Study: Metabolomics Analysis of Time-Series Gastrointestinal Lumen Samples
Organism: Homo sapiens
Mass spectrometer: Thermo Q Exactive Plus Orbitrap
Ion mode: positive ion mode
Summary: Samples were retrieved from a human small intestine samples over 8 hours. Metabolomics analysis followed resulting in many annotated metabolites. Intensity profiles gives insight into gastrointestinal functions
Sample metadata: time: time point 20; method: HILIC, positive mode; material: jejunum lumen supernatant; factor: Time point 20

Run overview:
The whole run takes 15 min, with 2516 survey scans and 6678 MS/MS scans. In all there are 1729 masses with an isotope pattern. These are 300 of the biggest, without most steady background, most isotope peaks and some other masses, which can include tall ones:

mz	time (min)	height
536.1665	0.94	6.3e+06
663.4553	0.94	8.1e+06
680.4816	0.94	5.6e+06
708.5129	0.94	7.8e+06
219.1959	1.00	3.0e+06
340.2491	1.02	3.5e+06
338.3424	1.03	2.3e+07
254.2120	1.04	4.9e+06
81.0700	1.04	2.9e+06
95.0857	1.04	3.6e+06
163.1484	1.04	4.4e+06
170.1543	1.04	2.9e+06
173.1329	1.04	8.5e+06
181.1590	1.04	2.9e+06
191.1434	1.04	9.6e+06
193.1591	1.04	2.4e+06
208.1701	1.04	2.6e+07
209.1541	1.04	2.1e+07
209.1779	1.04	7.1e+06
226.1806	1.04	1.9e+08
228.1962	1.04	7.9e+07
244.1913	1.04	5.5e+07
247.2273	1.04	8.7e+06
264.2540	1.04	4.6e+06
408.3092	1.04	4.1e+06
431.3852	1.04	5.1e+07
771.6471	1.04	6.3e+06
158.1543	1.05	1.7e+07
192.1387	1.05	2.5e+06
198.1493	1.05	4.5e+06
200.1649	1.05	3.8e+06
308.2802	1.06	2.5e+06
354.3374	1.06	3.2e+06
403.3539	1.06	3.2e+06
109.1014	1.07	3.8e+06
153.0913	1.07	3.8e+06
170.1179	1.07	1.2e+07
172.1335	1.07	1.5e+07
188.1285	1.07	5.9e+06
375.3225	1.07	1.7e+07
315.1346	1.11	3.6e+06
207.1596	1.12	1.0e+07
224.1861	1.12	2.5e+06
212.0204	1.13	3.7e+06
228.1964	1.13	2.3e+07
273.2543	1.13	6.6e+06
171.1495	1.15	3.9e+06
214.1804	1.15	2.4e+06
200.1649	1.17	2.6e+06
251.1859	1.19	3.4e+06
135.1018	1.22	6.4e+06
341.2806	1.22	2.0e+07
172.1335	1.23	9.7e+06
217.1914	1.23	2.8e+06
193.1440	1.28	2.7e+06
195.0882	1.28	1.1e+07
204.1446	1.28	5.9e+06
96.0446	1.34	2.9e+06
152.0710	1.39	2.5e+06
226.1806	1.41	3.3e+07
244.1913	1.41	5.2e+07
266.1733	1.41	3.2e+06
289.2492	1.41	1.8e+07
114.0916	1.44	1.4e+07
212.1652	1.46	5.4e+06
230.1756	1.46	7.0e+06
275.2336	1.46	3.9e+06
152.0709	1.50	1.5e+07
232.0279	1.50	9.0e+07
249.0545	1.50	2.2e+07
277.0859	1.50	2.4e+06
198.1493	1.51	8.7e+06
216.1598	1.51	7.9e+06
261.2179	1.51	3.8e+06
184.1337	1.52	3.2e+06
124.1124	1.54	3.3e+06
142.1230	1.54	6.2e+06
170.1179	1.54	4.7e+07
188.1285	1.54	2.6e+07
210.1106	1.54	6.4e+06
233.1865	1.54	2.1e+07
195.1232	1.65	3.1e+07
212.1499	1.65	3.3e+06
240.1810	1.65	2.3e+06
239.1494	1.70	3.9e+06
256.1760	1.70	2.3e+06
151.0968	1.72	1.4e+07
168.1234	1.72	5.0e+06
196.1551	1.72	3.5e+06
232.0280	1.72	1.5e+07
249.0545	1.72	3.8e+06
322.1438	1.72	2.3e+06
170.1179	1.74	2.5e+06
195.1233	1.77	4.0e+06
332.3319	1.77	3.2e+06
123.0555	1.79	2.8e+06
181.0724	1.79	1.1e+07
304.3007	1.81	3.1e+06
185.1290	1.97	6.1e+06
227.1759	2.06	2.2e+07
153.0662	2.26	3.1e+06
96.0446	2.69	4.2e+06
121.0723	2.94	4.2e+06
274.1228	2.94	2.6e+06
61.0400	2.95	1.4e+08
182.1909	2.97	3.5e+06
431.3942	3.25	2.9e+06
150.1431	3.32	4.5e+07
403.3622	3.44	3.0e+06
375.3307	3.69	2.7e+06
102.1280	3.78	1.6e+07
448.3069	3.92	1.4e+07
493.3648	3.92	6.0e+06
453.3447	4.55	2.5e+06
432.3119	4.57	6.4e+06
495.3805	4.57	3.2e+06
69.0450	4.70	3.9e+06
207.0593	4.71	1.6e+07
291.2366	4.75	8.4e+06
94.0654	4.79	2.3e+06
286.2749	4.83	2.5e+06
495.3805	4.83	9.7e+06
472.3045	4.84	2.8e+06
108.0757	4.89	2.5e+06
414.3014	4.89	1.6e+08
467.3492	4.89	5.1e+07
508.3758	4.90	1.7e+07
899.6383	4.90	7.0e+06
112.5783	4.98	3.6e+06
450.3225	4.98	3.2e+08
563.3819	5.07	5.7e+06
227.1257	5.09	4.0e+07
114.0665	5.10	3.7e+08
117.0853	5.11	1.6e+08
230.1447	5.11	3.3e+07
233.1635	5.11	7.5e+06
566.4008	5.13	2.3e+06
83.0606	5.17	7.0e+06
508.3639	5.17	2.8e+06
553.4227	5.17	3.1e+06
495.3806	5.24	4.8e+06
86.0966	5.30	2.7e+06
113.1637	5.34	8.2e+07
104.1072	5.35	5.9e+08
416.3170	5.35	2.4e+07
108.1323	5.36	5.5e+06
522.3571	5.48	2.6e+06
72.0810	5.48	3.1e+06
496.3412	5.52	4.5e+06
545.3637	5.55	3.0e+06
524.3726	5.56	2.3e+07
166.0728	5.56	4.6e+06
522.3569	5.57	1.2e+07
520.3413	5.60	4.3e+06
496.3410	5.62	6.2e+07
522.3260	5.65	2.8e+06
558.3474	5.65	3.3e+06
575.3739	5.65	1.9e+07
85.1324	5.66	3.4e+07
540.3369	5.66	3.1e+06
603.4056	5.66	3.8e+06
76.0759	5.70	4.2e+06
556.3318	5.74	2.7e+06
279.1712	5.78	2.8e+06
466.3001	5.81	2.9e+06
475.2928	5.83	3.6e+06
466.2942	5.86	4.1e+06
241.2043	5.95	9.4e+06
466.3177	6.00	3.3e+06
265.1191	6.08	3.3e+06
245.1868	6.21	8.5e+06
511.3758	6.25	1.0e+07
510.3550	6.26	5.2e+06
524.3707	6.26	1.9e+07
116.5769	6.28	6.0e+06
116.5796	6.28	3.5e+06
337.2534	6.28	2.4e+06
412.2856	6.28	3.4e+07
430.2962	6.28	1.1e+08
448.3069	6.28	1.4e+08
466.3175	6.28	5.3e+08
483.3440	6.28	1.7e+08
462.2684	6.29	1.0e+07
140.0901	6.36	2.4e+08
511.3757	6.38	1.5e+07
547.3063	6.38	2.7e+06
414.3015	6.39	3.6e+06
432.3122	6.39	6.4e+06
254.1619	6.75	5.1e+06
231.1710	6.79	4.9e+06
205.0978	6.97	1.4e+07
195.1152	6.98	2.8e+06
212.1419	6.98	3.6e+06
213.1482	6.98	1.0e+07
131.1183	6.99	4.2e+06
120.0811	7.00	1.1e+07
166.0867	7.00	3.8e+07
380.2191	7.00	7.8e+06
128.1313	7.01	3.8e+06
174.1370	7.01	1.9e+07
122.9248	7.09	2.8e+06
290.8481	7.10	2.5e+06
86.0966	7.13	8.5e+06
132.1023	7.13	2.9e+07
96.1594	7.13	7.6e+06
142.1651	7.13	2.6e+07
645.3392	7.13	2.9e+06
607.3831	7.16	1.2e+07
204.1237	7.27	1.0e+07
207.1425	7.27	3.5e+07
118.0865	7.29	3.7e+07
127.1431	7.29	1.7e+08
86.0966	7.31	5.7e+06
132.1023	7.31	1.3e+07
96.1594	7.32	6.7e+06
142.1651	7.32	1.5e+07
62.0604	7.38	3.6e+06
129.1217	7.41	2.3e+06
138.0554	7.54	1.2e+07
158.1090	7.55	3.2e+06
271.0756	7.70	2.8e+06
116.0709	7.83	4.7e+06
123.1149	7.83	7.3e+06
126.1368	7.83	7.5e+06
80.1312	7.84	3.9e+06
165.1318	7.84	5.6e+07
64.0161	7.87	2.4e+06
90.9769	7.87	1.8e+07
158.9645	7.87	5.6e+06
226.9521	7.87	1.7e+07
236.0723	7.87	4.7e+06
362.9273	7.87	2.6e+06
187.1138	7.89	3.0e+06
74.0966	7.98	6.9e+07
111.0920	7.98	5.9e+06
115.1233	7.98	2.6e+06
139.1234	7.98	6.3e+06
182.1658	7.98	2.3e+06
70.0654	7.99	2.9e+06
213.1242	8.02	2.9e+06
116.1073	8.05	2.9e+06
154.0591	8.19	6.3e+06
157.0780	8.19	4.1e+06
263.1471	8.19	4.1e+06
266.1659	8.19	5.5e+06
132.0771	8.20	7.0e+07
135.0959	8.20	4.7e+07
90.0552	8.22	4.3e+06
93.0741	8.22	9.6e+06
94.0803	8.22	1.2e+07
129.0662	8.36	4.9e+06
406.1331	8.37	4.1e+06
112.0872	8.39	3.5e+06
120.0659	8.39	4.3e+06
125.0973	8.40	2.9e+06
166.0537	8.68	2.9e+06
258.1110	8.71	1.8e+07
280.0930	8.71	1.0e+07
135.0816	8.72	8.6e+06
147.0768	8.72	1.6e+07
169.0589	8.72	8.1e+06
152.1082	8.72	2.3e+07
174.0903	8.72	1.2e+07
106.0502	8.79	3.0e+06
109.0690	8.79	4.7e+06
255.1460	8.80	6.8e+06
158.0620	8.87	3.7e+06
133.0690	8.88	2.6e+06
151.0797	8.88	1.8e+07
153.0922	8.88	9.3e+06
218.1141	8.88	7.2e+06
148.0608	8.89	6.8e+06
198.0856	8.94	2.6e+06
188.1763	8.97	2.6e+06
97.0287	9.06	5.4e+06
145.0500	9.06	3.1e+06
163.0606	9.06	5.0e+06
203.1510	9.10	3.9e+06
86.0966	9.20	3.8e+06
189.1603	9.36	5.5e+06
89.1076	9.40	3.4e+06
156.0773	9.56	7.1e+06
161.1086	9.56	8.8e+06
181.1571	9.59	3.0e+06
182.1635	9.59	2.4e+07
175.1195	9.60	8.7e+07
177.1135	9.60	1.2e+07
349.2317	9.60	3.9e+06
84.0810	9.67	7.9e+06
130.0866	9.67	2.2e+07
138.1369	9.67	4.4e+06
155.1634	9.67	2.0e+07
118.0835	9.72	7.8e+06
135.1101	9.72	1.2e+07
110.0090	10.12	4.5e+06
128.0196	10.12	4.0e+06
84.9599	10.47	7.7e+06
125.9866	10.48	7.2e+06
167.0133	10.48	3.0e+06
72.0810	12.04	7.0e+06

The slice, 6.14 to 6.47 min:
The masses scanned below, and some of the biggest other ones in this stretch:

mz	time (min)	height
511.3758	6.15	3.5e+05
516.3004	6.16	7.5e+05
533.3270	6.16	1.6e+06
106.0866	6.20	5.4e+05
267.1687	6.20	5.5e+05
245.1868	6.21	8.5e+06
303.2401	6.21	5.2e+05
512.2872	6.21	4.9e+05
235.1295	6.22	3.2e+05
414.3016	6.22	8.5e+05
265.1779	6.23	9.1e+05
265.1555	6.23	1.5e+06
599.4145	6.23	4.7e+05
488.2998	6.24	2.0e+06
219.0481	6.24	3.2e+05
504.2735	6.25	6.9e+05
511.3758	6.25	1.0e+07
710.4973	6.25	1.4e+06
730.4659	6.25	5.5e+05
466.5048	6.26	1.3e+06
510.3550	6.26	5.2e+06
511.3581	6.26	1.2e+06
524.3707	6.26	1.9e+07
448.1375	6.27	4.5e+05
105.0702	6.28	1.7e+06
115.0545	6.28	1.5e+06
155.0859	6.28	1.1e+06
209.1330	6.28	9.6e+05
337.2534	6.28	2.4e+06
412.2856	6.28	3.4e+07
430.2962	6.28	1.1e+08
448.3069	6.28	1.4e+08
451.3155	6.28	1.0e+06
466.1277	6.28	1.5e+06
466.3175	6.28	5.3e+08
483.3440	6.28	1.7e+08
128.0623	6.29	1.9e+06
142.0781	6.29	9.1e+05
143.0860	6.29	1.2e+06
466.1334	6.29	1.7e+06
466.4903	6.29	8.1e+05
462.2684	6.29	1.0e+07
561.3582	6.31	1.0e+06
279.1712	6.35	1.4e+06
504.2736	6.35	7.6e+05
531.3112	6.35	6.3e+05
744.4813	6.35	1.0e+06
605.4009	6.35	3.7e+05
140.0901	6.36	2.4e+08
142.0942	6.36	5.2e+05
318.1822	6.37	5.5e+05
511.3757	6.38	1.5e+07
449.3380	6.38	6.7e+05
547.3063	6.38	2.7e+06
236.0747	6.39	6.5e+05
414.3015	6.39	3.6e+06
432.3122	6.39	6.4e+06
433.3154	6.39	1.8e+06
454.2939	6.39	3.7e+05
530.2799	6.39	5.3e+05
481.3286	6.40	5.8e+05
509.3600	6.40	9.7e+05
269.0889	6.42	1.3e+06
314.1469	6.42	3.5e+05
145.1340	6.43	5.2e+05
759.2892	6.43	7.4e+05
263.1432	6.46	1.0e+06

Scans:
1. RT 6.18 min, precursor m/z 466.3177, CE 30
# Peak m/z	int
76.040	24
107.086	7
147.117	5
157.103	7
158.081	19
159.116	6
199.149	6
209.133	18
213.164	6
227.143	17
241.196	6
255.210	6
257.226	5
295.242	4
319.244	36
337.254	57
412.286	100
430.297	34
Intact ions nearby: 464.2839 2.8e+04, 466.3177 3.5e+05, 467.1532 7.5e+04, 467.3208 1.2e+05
[M+H]+ of glycocholic acid (C26H43NO6); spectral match. CC(CCC(=O)NCC(=O)O)C1CCC2C3C(O)CC4CC(O)CCC4(C)C3CC(O)C12C.
Peak formulas, by exact mass:
m/z 430.297 C26H40NO4+ (2 H2O lost)
m/z 412.286 C26H38NO3+ (3 H2O lost)
m/z 337.254 C24H33O+
m/z 241.196 C18H25+
m/z 227.143 C16H19O+
m/z 213.164 C16H21+
m/z 209.133 C16H17+
m/z 199.149 C15H19+
m/z 159.116 C12H15+
m/z 158.081 C7H12NO3+ (piece *C(C)CCC(=O)NCC(=O)O)
m/z 76.040 C2H6NO2+

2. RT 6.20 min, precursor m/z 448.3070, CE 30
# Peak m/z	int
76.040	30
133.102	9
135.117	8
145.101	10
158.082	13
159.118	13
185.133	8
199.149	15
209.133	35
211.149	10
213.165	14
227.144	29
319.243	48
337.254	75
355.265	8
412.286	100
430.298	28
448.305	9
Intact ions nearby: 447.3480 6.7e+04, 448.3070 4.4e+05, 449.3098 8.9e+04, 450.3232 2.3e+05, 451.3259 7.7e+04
Comes out with scan 1, and the two masses fit one molecule, C26H43NO6, as [M+H]+ there and [M+H-H2O]+ here. C26H43NO6, seen as [M+H-H2O]+. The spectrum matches glycocholic acid, CC(CCC(=O)NCC(=O)O)C1CCC2C3C(O)CC4CC(O)CCC4(C)C3CC(O)C12C (MSI level 2).
Peak formulas, by exact mass:
m/z 448.305 C26H42NO5+ (precursor)
m/z 430.298 C26H40NO4+ (H2O lost)
m/z 412.286 C26H38NO3+ (2 H2O lost)
m/z 355.265 C24H35O2+ (C2H7NO3 lost)
m/z 337.254 C24H33O+
m/z 319.243 C24H31+
m/z 227.144 C16H19O+
m/z 213.165 C16H21+
m/z 211.149 C16H19+
m/z 209.133 C16H17+
m/z 199.149 C15H19+
m/z 185.133 C14H17+
m/z 159.118 C12H15+
m/z 158.082 C7H12NO3+ (piece *C(C)CCC(=O)NCC(=O)O)
m/z 145.101 C11H13+
m/z 135.117 C10H15+
m/z 133.102 C10H13+
m/z 76.040 C2H6NO2+

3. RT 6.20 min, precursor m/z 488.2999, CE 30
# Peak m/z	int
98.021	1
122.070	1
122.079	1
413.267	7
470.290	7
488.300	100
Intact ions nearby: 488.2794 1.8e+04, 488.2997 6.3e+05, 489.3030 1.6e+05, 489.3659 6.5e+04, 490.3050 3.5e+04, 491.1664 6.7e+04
glycocholic acid, CC(CCC(=O)NCC(=O)O)C1CCC2C3C(O)CC4CC(O)CCC4(C)C3CC(O)C12C or a close isomer (C26H43NO6, [M+Na]+). Estimated probability 0.97. Class: Steroids and steroid derivatives.
Peak formulas, by exact mass:
m/z 488.300 C26H43NNaO6+ (precursor)
m/z 470.290 C26H41NNaO5+ (H2O lost)
m/z 413.267 C24H38NaO4+ (C2H5NO2 lost)
m/z 98.021 C2H5NNaO2+
Possible structures for C26H43NO6 [M+Na]+ (probability):
glycocholic acid, CC(CCC(=O)NCC(=O)O)C1CCC2C3C(O)CC4CC(O)CCC4(C)C3CC(O)C12C (0.36)
glycohyocholic acid, CC(CCC(=O)NCC(=O)O)C1CCC2C3C(O)C(O)C4CC(O)CCC4(C)C3CCC12C (0.08)
CC(CCC(=O)NCC(=O)O)C1CCC2C3CC(O)C4CC(O)CCC4(C)C3CC(O)C12C (0.07)
CC(CCC(=O)NCC(=O)O)C1CCC2C3(O)CCC4CC(O)CCC4(C)C3CC(O)C12C (0.05)
other (0.44)

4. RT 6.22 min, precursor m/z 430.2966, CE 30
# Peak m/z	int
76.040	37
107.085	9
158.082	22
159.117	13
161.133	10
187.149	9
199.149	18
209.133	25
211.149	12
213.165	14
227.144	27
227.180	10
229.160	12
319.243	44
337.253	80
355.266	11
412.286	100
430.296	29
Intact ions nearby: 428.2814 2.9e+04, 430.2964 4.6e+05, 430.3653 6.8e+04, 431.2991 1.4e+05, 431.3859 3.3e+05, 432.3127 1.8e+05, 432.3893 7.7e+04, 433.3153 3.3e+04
Appears at about the same time as scan 1, and the two masses fit one molecule, C26H43NO6, as [M+H]+ there and [M+H-2H2O]+ here. So this ion is probably C26H40NO4+.
Peak formulas, by exact mass:
m/z 430.296 C26H40NO4+ (precursor)
m/z 412.286 C26H38NO3+ (H2O lost)
m/z 337.253 C24H33O+ (C2H7NO3 lost)
m/z 319.243 C24H31+
m/z 229.160 C16H21O+
m/z 227.180 C17H23+
m/z 227.144 C16H19O+
m/z 213.165 C16H21+
m/z 211.149 C16H19+
m/z 209.133 C16H17+
m/z 199.149 C15H19+
m/z 187.149 C14H19+
m/z 161.133 C12H17+
m/z 159.117 C12H15+
m/z 158.082 C7H12NO3+
m/z 107.085 C8H11+
m/z 76.040 C2H6NO2+

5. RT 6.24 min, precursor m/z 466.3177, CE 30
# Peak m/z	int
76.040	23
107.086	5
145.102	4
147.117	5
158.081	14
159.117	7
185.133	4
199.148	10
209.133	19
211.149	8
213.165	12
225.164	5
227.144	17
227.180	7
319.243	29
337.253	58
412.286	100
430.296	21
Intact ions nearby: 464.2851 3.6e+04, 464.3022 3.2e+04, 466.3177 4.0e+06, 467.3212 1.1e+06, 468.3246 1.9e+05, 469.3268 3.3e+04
Level 2: glycocholic acid | C26H43NO6 | [M+H]+ | OC(=O)CNC(=O)CCC(C)C1CCC2C3C(O)CC4CC(O)CCC4(C)C3CC(O)C12C.
Peak formulas, by exact mass:
m/z 430.296 C26H40NO4+ (2 H2O lost)
m/z 412.286 C26H38NO3+ (3 H2O lost)
m/z 337.253 C24H33O+
m/z 319.243 C24H31+
m/z 227.180 C17H23+
m/z 227.144 C16H19O+
m/z 225.164 C17H21+
m/z 213.165 C16H21+
m/z 211.149 C16H19+
m/z 209.133 C16H17+
m/z 199.148 C15H19+
m/z 185.133 C14H17+
m/z 159.117 C12H15+
m/z 158.081 C7H12NO3+ (piece *C(C)CCC(=O)NCC(=O)O)
m/z 147.117 C11H15+
m/z 145.102 C11H13+
m/z 107.086 C8H11+
m/z 76.040 C2H6NO2+

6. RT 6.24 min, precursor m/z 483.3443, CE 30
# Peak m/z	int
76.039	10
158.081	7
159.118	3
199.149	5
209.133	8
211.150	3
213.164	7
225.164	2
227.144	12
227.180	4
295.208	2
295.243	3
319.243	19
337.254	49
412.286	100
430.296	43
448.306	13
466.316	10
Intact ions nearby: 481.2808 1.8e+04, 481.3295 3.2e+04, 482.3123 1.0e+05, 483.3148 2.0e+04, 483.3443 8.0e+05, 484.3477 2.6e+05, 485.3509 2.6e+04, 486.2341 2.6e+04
Appears at about the same time as scan 1, and the two masses fit one molecule, C26H43NO6, as [M+H]+ there and [M+NH4]+ here. [M+NH4]+ of C26H43NO6. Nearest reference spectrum glycocholic acid, CC(CCC(=O)NCC(=O)O)C1CCC2C3C(O)CC4CC(O)CCC4(C)C3CC(O)C12C; the fit is partial, so an isomer is as likely.
Peak formulas, by exact mass:
m/z 430.296 C26H40NO4+ (2 H2O + NH3 lost)
m/z 412.286 C26H38NO3+
m/z 337.254 C24H33O+
m/z 319.243 C24H31+
m/z 227.180 C17H23+
m/z 227.144 C16H19O+
m/z 225.164 C17H21+
m/z 213.164 C16H21+
m/z 209.133 C16H17+
m/z 199.149 C15H19+
m/z 159.118 C12H15+
m/z 158.081 C7H12NO3+
m/z 76.039 C2H6NO2+

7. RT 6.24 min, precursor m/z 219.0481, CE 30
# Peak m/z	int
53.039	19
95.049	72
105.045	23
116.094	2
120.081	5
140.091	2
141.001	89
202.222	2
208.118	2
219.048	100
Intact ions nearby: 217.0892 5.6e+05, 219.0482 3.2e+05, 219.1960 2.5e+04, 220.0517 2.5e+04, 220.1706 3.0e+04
Ion C12H11O2S+, likely [M+H]+ of C12H10O2S; structure open. Estimated probability 1.00.
Peak formulas, by exact mass:
m/z 219.048 C12H11O2S+ (precursor)
m/z 141.001 C6H5O2S+ (C6H6 lost)
m/z 95.049 C6H7O+ (C6H4OS lost)
m/z 53.039 C4H5+ (C8H6O2S lost)
Possible structures for C12H10O2S [M+H]+ (probability):
Diphenylsulfone, O=S(=O)(c1ccccc1)c1ccccc1 (0.45)
other (0.55)

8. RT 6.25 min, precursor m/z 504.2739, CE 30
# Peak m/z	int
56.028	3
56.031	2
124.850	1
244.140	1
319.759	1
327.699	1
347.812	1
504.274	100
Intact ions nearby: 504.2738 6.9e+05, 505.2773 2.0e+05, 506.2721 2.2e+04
Comes out with scan 3, and together they fit one molecule, C26H43NO6, as [M+Na]+ there and [M+K]+ here. So this ion is probably C26H43KNO6+.

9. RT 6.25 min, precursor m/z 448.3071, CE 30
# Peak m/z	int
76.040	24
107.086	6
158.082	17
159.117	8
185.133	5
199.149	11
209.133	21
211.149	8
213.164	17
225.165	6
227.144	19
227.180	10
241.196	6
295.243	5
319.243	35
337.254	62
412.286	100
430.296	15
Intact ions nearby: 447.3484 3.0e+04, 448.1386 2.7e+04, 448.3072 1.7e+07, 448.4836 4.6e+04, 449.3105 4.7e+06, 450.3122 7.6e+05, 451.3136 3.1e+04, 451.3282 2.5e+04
Elutes with scan 1, and together they fit one molecule, C26H43NO6, as [M+H]+ there and [M+H-H2O]+ here. Putatively glycocholic acid (C26H43NO6, [M+H-H2O]+): CC(CCC(=O)NCC(=O)O)C1CCC2C3C(O)CC4CC(O)CCC4(C)C3CC(O)C12C.
Peak formulas, by exact mass:
m/z 430.296 C26H40NO4+ (H2O lost)
m/z 412.286 C26H38NO3+ (2 H2O lost)
m/z 337.254 C24H33O+
m/z 319.243 C24H31+
m/z 295.243 C22H31+ (C4H11NO5 lost)
m/z 241.196 C18H25+
m/z 227.180 C17H23+
m/z 227.144 C16H19O+
m/z 225.165 C17H21+
m/z 213.164 C16H21+
m/z 211.149 C16H19+
m/z 209.133 C16H17+
m/z 199.149 C15H19+
m/z 185.133 C14H17+
m/z 159.117 C12H15+
m/z 158.082 C7H12NO3+ (piece *C(C)CCC(=O)NCC(=O)O)
m/z 107.086 C8H11+
m/z 76.040 C2H6NO2+

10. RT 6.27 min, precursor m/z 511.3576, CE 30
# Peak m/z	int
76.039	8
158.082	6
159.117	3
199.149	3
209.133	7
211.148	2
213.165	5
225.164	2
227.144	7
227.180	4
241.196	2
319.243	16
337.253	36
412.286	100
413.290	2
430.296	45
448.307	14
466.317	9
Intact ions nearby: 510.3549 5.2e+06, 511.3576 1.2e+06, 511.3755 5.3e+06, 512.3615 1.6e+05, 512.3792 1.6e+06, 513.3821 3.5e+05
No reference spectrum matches. Candidate ion formulas, none certain: C28H51N2O4S+, score 0.12. By mass alone: 158.082 C7H12NO3+, 76.039 C2H6NO2+. The spectrum may be mixed.

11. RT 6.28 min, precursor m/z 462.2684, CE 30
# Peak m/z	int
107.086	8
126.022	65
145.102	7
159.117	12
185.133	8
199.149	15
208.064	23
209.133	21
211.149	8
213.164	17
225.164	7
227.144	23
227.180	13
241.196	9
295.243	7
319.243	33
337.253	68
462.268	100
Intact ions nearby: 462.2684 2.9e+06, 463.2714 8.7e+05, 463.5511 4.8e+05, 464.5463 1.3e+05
Ion formula probably C26H40NO4S+. Estimated probability 0.64.
Peak formulas, by exact mass:
m/z 462.268 C26H40NO4S+ (precursor)
m/z 337.253 C24H33O+ (C2H7NO3S lost)
m/z 319.243 C24H31+
m/z 295.243 C22H31+ (C4H9NO4S lost)
m/z 241.196 C18H25+
m/z 227.180 C17H23+
m/z 227.144 C16H19O+
m/z 225.164 C17H21+
m/z 213.164 C16H21+
m/z 211.149 C16H19+
m/z 209.133 C16H17+
m/z 208.064 C7H14NO4S+
m/z 199.149 C15H19+
m/z 185.133 C14H17+
m/z 159.117 C12H15+
m/z 145.102 C11H13+
m/z 126.022 C2H8NO3S+
m/z 107.086 C8H11+

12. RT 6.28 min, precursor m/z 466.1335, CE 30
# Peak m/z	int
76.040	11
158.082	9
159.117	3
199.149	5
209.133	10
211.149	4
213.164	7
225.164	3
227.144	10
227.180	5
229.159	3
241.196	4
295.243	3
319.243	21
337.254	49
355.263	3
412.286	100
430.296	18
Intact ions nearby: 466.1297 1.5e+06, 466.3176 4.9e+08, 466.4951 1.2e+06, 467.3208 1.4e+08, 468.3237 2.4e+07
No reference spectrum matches. Formula: undetermined. By mass alone: 158.082 C7H12NO3+, 76.040 C2H6NO2+. The spectrum may be mixed.

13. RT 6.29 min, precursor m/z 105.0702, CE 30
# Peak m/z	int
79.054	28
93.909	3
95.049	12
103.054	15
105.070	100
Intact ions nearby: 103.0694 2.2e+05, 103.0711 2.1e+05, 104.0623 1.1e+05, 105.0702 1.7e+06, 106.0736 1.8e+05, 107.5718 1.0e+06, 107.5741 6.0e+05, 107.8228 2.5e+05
Composition C8H9+; not identified further.

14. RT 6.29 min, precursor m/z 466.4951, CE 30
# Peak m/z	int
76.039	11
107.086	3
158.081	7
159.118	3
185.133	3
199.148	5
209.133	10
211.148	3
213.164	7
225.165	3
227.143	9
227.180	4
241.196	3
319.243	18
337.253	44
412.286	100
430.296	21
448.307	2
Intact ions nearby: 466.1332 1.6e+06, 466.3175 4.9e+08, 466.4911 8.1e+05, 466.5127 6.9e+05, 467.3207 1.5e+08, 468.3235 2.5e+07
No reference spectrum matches. Formula: undetermined. By mass alone: 158.081 C7H12NO3+, 76.039 C2H6NO2+. The spectrum may be mixed.

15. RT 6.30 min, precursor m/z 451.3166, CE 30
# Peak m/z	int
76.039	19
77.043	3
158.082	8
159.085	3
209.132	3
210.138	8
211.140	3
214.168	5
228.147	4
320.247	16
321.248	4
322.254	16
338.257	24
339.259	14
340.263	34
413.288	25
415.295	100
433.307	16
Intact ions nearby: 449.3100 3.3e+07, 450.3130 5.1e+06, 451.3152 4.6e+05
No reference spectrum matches. Formula: undetermined. Precursor loses H2O to 433.307, 2 H2O to 415.295. By mass alone: 158.082 C7H12NO3+, 76.039 C2H6NO2+.

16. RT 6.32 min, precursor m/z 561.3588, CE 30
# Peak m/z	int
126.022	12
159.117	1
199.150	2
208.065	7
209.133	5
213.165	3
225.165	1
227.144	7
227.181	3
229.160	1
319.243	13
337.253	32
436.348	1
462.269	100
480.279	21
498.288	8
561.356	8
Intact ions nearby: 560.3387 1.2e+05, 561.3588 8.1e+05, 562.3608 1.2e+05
Ion C28H53N2O7S+, likely [M+NH4]+ of C28H49NO7S; structure open. Estimated probability 0.82.
Peak formulas, by exact mass:
m/z 561.356 C28H53N2O7S+ (precursor)
m/z 498.288 C26H44NO6S+
m/z 480.279 C26H42NO5S+
m/z 462.269 C26H40NO4S+
m/z 337.253 C16H37N2O3S+
m/z 319.243 C16H35N2O2S+
m/z 227.144 C16H19O+
m/z 208.065 C7H14NO4S+
m/z 126.022 C2H8NO3S+
Possible structures for C28H49NO7S [M+NH4]+ (probability):
CCOC1CCC2(C)C(C1)CC(O)C1C2CC(O)C2(C)C(C(C)CCC(=O)NCCS(=O)(=O)O)CCC12 (in silico) (0.07)
CCOC1CC2CC(O)CCC2(C)C2CC(O)C3(C)C(C(C)CCC(=O)NCCS(=O)(=O)O)CCC3C12 (in silico) (0.06)
other (0.87)

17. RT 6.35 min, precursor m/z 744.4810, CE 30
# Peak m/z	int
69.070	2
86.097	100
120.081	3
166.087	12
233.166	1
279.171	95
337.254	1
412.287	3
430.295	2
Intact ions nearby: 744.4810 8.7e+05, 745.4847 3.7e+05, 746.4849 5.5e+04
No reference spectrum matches. Candidate ion formulas, none certain: C41H66N3O9+, score 0.14. By mass alone: 166.087 C9H12NO2+, 86.097 C5H12N+.

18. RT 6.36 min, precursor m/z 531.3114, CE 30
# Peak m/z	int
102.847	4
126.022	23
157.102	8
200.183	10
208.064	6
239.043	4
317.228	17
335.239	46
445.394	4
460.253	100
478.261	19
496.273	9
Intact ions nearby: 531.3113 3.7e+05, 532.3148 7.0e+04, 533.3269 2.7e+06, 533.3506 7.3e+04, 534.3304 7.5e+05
Tentatively CC(CCC(=O)NCCS(=O)(=O)O)C1CCC2C3C(O)CC4CC(=O)CCC4(C)C3CC(O)C12C or a related isomer (C26H43NO7S, [M+NH4]+). Estimated probability 0.64.
Peak formulas, by exact mass:
m/z 496.273 C26H42NO6S+ (H2O + NH3 lost)
m/z 460.253 C26H38NO4S+
m/z 335.239 C24H31O+
m/z 317.228 C24H29+
m/z 208.064 C7H14NO4S+
m/z 157.102 C12H13+
m/z 126.022 C2H8NO3S+

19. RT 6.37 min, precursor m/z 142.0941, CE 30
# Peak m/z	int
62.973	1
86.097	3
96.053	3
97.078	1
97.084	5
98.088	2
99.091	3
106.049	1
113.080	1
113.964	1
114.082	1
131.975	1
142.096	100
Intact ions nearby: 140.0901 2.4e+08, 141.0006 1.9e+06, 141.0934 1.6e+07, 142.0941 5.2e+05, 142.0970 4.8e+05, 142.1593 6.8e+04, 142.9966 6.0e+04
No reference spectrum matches. Formula: undetermined. Precursor loses C2H6O to 96.053. The spectrum may be mixed.

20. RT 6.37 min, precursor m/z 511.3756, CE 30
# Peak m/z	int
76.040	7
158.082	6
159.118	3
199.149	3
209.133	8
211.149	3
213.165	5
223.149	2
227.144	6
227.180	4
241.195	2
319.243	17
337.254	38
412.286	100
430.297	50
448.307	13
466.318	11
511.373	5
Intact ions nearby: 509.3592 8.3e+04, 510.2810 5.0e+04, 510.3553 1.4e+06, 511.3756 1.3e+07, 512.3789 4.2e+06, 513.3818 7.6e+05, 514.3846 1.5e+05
Ion C28H51N2O6+, likely [M+NH4]+ of C28H47NO6; structure open. Estimated probability 0.84. Class: Steroids and steroid derivatives.
Peak formulas, by exact mass:
m/z 511.373 C28H51N2O6+ (precursor)
m/z 466.318 C26H44NO6+ (C2H7N lost)
m/z 448.307 C26H42NO5+
m/z 430.297 C26H40NO4+
m/z 412.286 C26H38NO3+
m/z 227.144 C16H19O+
m/z 213.165 C16H21+
m/z 209.133 C16H17+
m/z 158.082 C7H12NO3+
m/z 76.040 C2H6NO2+

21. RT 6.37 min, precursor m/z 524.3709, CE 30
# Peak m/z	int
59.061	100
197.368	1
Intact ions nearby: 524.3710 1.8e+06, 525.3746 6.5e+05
Ion formula probably C28H50N3O6+. Another ion of the same compound would help confirm this. Estimated probability 0.86.
Peak formulas, by exact mass:
m/z 59.061 C2H7N2+

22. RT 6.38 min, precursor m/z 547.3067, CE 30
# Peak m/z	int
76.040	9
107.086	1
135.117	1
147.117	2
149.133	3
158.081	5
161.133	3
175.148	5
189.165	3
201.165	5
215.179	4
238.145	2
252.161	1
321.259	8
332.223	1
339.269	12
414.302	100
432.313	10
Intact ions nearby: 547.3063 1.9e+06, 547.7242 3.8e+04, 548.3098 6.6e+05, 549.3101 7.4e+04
Composition C26H47N2O8S+; not identified further.

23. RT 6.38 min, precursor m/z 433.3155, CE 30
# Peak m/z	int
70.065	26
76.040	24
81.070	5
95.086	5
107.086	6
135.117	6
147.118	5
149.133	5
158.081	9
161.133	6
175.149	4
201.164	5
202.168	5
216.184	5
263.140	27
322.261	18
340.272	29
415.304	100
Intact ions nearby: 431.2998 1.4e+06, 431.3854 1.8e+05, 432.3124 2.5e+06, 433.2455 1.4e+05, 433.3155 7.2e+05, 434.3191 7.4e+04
Composition C26H42NO4+; not identified further. What was isolated is the M+1 isotope of that ion.

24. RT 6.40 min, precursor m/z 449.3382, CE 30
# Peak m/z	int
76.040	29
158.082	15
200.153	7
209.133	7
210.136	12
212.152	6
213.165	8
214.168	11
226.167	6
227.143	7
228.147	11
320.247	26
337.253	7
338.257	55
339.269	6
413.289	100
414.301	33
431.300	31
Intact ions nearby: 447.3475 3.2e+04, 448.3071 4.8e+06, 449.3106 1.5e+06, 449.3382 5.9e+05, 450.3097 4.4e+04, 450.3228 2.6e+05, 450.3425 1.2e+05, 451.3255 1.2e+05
Composition C26H45N2O4+; not identified further. Another ion of the same compound would help confirm this. Estimated probability 0.96. The spectrum may be mixed.
Peak formulas, by exact mass:
m/z 414.301 C26H40NO3+ (H2O + NH3 lost)
m/z 339.269 C24H35O+
m/z 338.257 C19H34N2O3+•
m/z 337.253 C24H33O+
m/z 320.247 C19H32N2O2+•
m/z 227.143 C16H19O+
m/z 213.165 C16H21+
m/z 210.136 C11H18N2O2+•
m/z 209.133 C16H17+
m/z 158.082 C7H12NO3+
m/z 76.040 C2H6NO2+

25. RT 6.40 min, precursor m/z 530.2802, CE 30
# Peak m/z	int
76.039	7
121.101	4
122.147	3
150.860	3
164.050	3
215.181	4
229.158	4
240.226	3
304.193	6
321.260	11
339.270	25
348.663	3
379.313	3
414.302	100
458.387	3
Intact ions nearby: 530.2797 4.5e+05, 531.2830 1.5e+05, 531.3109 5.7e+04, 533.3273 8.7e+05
Composition C26H44NO8S+; not identified further.

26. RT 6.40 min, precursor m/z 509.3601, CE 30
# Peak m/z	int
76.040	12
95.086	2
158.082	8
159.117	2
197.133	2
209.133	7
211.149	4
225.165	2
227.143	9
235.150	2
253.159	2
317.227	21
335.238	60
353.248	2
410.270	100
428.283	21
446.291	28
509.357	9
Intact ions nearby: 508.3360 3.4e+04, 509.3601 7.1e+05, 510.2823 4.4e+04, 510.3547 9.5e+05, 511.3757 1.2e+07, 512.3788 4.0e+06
Ion formula probably C28H49N2O6+. Estimated probability 0.53.
Peak formulas, by exact mass:
m/z 509.357 C28H49N2O6+ (precursor)
m/z 446.291 C26H40NO5+
m/z 410.270 C26H36NO3+
m/z 227.143 C16H19O+
m/z 211.149 C16H19+
m/z 209.133 C16H17+
m/z 158.082 C7H12NO3+
m/z 76.040 C2H6NO2+

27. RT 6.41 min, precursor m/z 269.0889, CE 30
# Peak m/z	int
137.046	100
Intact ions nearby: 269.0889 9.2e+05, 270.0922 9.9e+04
Composition C10H13N4O5+; not identified further. A better scan would help confirm this. Estimated probability 0.97.
Peak formulas, by exact mass:
m/z 137.046 C5H5N4O+ (C5H8O4 lost)
Possible structures for C10H12N4O5 [M+H]+ (probability):
Inosine, O=c1nc[nH]c2c1ncn2C1OC(CO)C(O)C1O (0.42)
Allopurinol riboside, OCC1OC(n2ncc3c(O)ncnc32)C(O)C1O (0.07)
other (0.51)

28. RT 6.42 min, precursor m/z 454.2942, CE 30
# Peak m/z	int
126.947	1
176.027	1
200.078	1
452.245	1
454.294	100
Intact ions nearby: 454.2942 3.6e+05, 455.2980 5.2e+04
Appears at about the same time as scan 24, and the two masses fit one molecule, C26H41NO4, as [M+NH4]+ there and [M+Na]+ here. So this ion is probably C26H41NNaO4+.

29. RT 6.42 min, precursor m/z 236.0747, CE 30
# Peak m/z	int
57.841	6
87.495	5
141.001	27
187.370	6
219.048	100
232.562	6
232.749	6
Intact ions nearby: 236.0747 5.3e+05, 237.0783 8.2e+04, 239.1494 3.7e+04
Composition C12H14NO2S+; not identified further. Estimated probability 1.00.
Peak formulas, by exact mass:
m/z 219.048 C12H11O2S+ (NH3 lost)
m/z 141.001 C6H5O2S+ (C6H9N lost)

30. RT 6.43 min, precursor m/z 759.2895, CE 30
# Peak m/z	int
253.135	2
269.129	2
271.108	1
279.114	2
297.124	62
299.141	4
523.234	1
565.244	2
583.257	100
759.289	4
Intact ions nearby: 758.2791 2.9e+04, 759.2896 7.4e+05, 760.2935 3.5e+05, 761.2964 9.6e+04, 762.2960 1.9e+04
Ion formula probably C39H43N4O12+. A better scan would help confirm this. Estimated probability 0.77.
Peak formulas, by exact mass:
m/z 759.289 C39H43N4O12+ (precursor)
m/z 583.257 C33H35N4O6+ (C6H8O6 lost)
m/z 299.141 C17H19N2O3+
m/z 297.124 C17H17N2O3+

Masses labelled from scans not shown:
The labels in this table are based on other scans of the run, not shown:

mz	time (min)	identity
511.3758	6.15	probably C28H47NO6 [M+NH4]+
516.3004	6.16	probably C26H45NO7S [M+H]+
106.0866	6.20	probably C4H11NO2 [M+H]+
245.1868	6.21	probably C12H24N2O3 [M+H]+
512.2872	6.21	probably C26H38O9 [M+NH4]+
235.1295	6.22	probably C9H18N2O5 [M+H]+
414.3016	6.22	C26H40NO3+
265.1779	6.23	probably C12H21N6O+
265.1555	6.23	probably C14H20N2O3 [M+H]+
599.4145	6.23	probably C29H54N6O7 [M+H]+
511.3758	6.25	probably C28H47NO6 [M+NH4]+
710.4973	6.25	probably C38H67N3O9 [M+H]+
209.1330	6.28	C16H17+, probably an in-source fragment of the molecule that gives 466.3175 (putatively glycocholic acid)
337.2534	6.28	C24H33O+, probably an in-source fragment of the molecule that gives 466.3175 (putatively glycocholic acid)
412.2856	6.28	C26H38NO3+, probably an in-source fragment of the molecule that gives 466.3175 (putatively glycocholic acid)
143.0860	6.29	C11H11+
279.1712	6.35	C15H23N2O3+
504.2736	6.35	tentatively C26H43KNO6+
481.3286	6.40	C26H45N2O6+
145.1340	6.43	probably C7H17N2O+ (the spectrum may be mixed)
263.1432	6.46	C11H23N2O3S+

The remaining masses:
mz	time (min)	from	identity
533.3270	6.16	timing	probably [M+NH4]+ of the molecule that gives 516.3004 (C26H45NO7S)
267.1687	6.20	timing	probably [M+Na]+ of the molecule that gives 245.1868 (C12H24N2O3)
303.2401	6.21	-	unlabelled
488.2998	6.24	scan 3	glycocholic acid or an isomer, C26H43NO6 [M+Na]+
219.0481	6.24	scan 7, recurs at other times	probably C12H10O2S [M+H]+ (perhaps background, or a peak's tail)
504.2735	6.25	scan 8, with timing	probably [M+K]+ of the molecule that gives 488.2998 (glycocholic acid or an isomer)
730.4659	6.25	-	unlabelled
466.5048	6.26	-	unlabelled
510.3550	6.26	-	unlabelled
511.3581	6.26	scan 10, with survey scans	probably an isotope peak of 510.3550
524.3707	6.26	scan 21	tentatively C28H50N3O6+
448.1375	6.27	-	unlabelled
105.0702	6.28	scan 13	probably C8H9+
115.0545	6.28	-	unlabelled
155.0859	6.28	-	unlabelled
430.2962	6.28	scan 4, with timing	probably [M+H-2H2O]+ of the molecule that gives 466.3175 (putatively glycocholic acid)
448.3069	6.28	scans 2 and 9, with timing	probably [M+H-H2O]+ of the molecule that gives 466.3175 (putatively glycocholic acid)
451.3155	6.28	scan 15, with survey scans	probably an isotope peak of 448.3069
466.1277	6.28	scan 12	unlabelled
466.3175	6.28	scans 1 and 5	putatively glycocholic acid, C26H43NO6 [M+H]+
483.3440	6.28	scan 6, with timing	probably [M+NH4]+ of the molecule that gives 466.3175 (putatively glycocholic acid)
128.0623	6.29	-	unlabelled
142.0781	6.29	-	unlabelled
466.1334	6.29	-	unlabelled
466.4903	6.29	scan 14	unlabelled
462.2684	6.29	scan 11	tentatively C26H40NO4S+
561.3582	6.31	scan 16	probably C28H49NO7S [M+NH4]+
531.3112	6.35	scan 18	tentatively CC(CCC(=O)NCCS(=O)(=O)O)C1CCC2C3C(O)CC4CC(=O)CCC4(C)C3CC(O)C12C or an isomer, C26H43NO7S [M+NH4]+
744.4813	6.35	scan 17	unlabelled
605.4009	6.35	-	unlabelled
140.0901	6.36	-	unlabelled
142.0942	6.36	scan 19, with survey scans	probably an isotope peak of 140.0901
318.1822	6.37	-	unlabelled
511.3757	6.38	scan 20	probably C28H47NO6 [M+NH4]+
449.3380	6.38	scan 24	probably C26H45N2O4+ (the spectrum may be mixed), which with 432.3122, 454.2939 and 414.3015 fits [M+NH4]+ of C26H41NO4
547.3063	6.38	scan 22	probably C26H47N2O8S+
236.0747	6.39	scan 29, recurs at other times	C12H14NO2S+ (perhaps background, or a peak's tail)
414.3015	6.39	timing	probably [M+H-H2O]+ of the molecule that gives 449.3380 (C26H41NO4)
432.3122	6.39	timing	probably [M+H]+ of the molecule that gives 449.3380 (C26H41NO4)
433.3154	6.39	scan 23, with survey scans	probably an isotope peak of 432.3122
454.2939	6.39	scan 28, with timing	probably [M+Na]+ of the molecule that gives 449.3380 (C26H41NO4)
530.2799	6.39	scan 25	probably C26H44NO8S+
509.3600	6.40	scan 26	tentatively C28H49N2O6+
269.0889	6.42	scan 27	probably C10H13N4O5+
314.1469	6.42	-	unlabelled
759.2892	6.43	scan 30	tentatively C39H43N4O12+

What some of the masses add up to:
- At 6.16 min, 2 masses probably come from one molecule, C26H45NO7S: 516.3004 [M+H]+ and 533.3270 [M+NH4]+.
- At 6.21 min, 2 masses probably come from one molecule, C12H24N2O3: 245.1868 [M+H]+ and 267.1687 [M+Na]+.
- At 6.24 min, 2 masses probably come from one molecule, glycocholic acid or an isomer (C26H43NO6): 488.2998 [M+Na]+ and 504.2735 [M+K]+.
- At 6.28 min, 7 masses probably come from one molecule, putatively glycocholic acid (C26H43NO6): 466.3175 [M+H]+, 483.3440 [M+NH4]+, 448.3069 [M+H-H2O]+, 430.2962 [M+H-2H2O]+, 209.1330 fragment, 337.2534 fragment and 412.2856 fragment.
- At 6.38 min, 4 masses probably come from one molecule, C26H41NO4: 449.3380 [M+NH4]+, 432.3122 [M+H]+, 454.2939 [M+Na]+ and 414.3015 [M+H-H2O]+.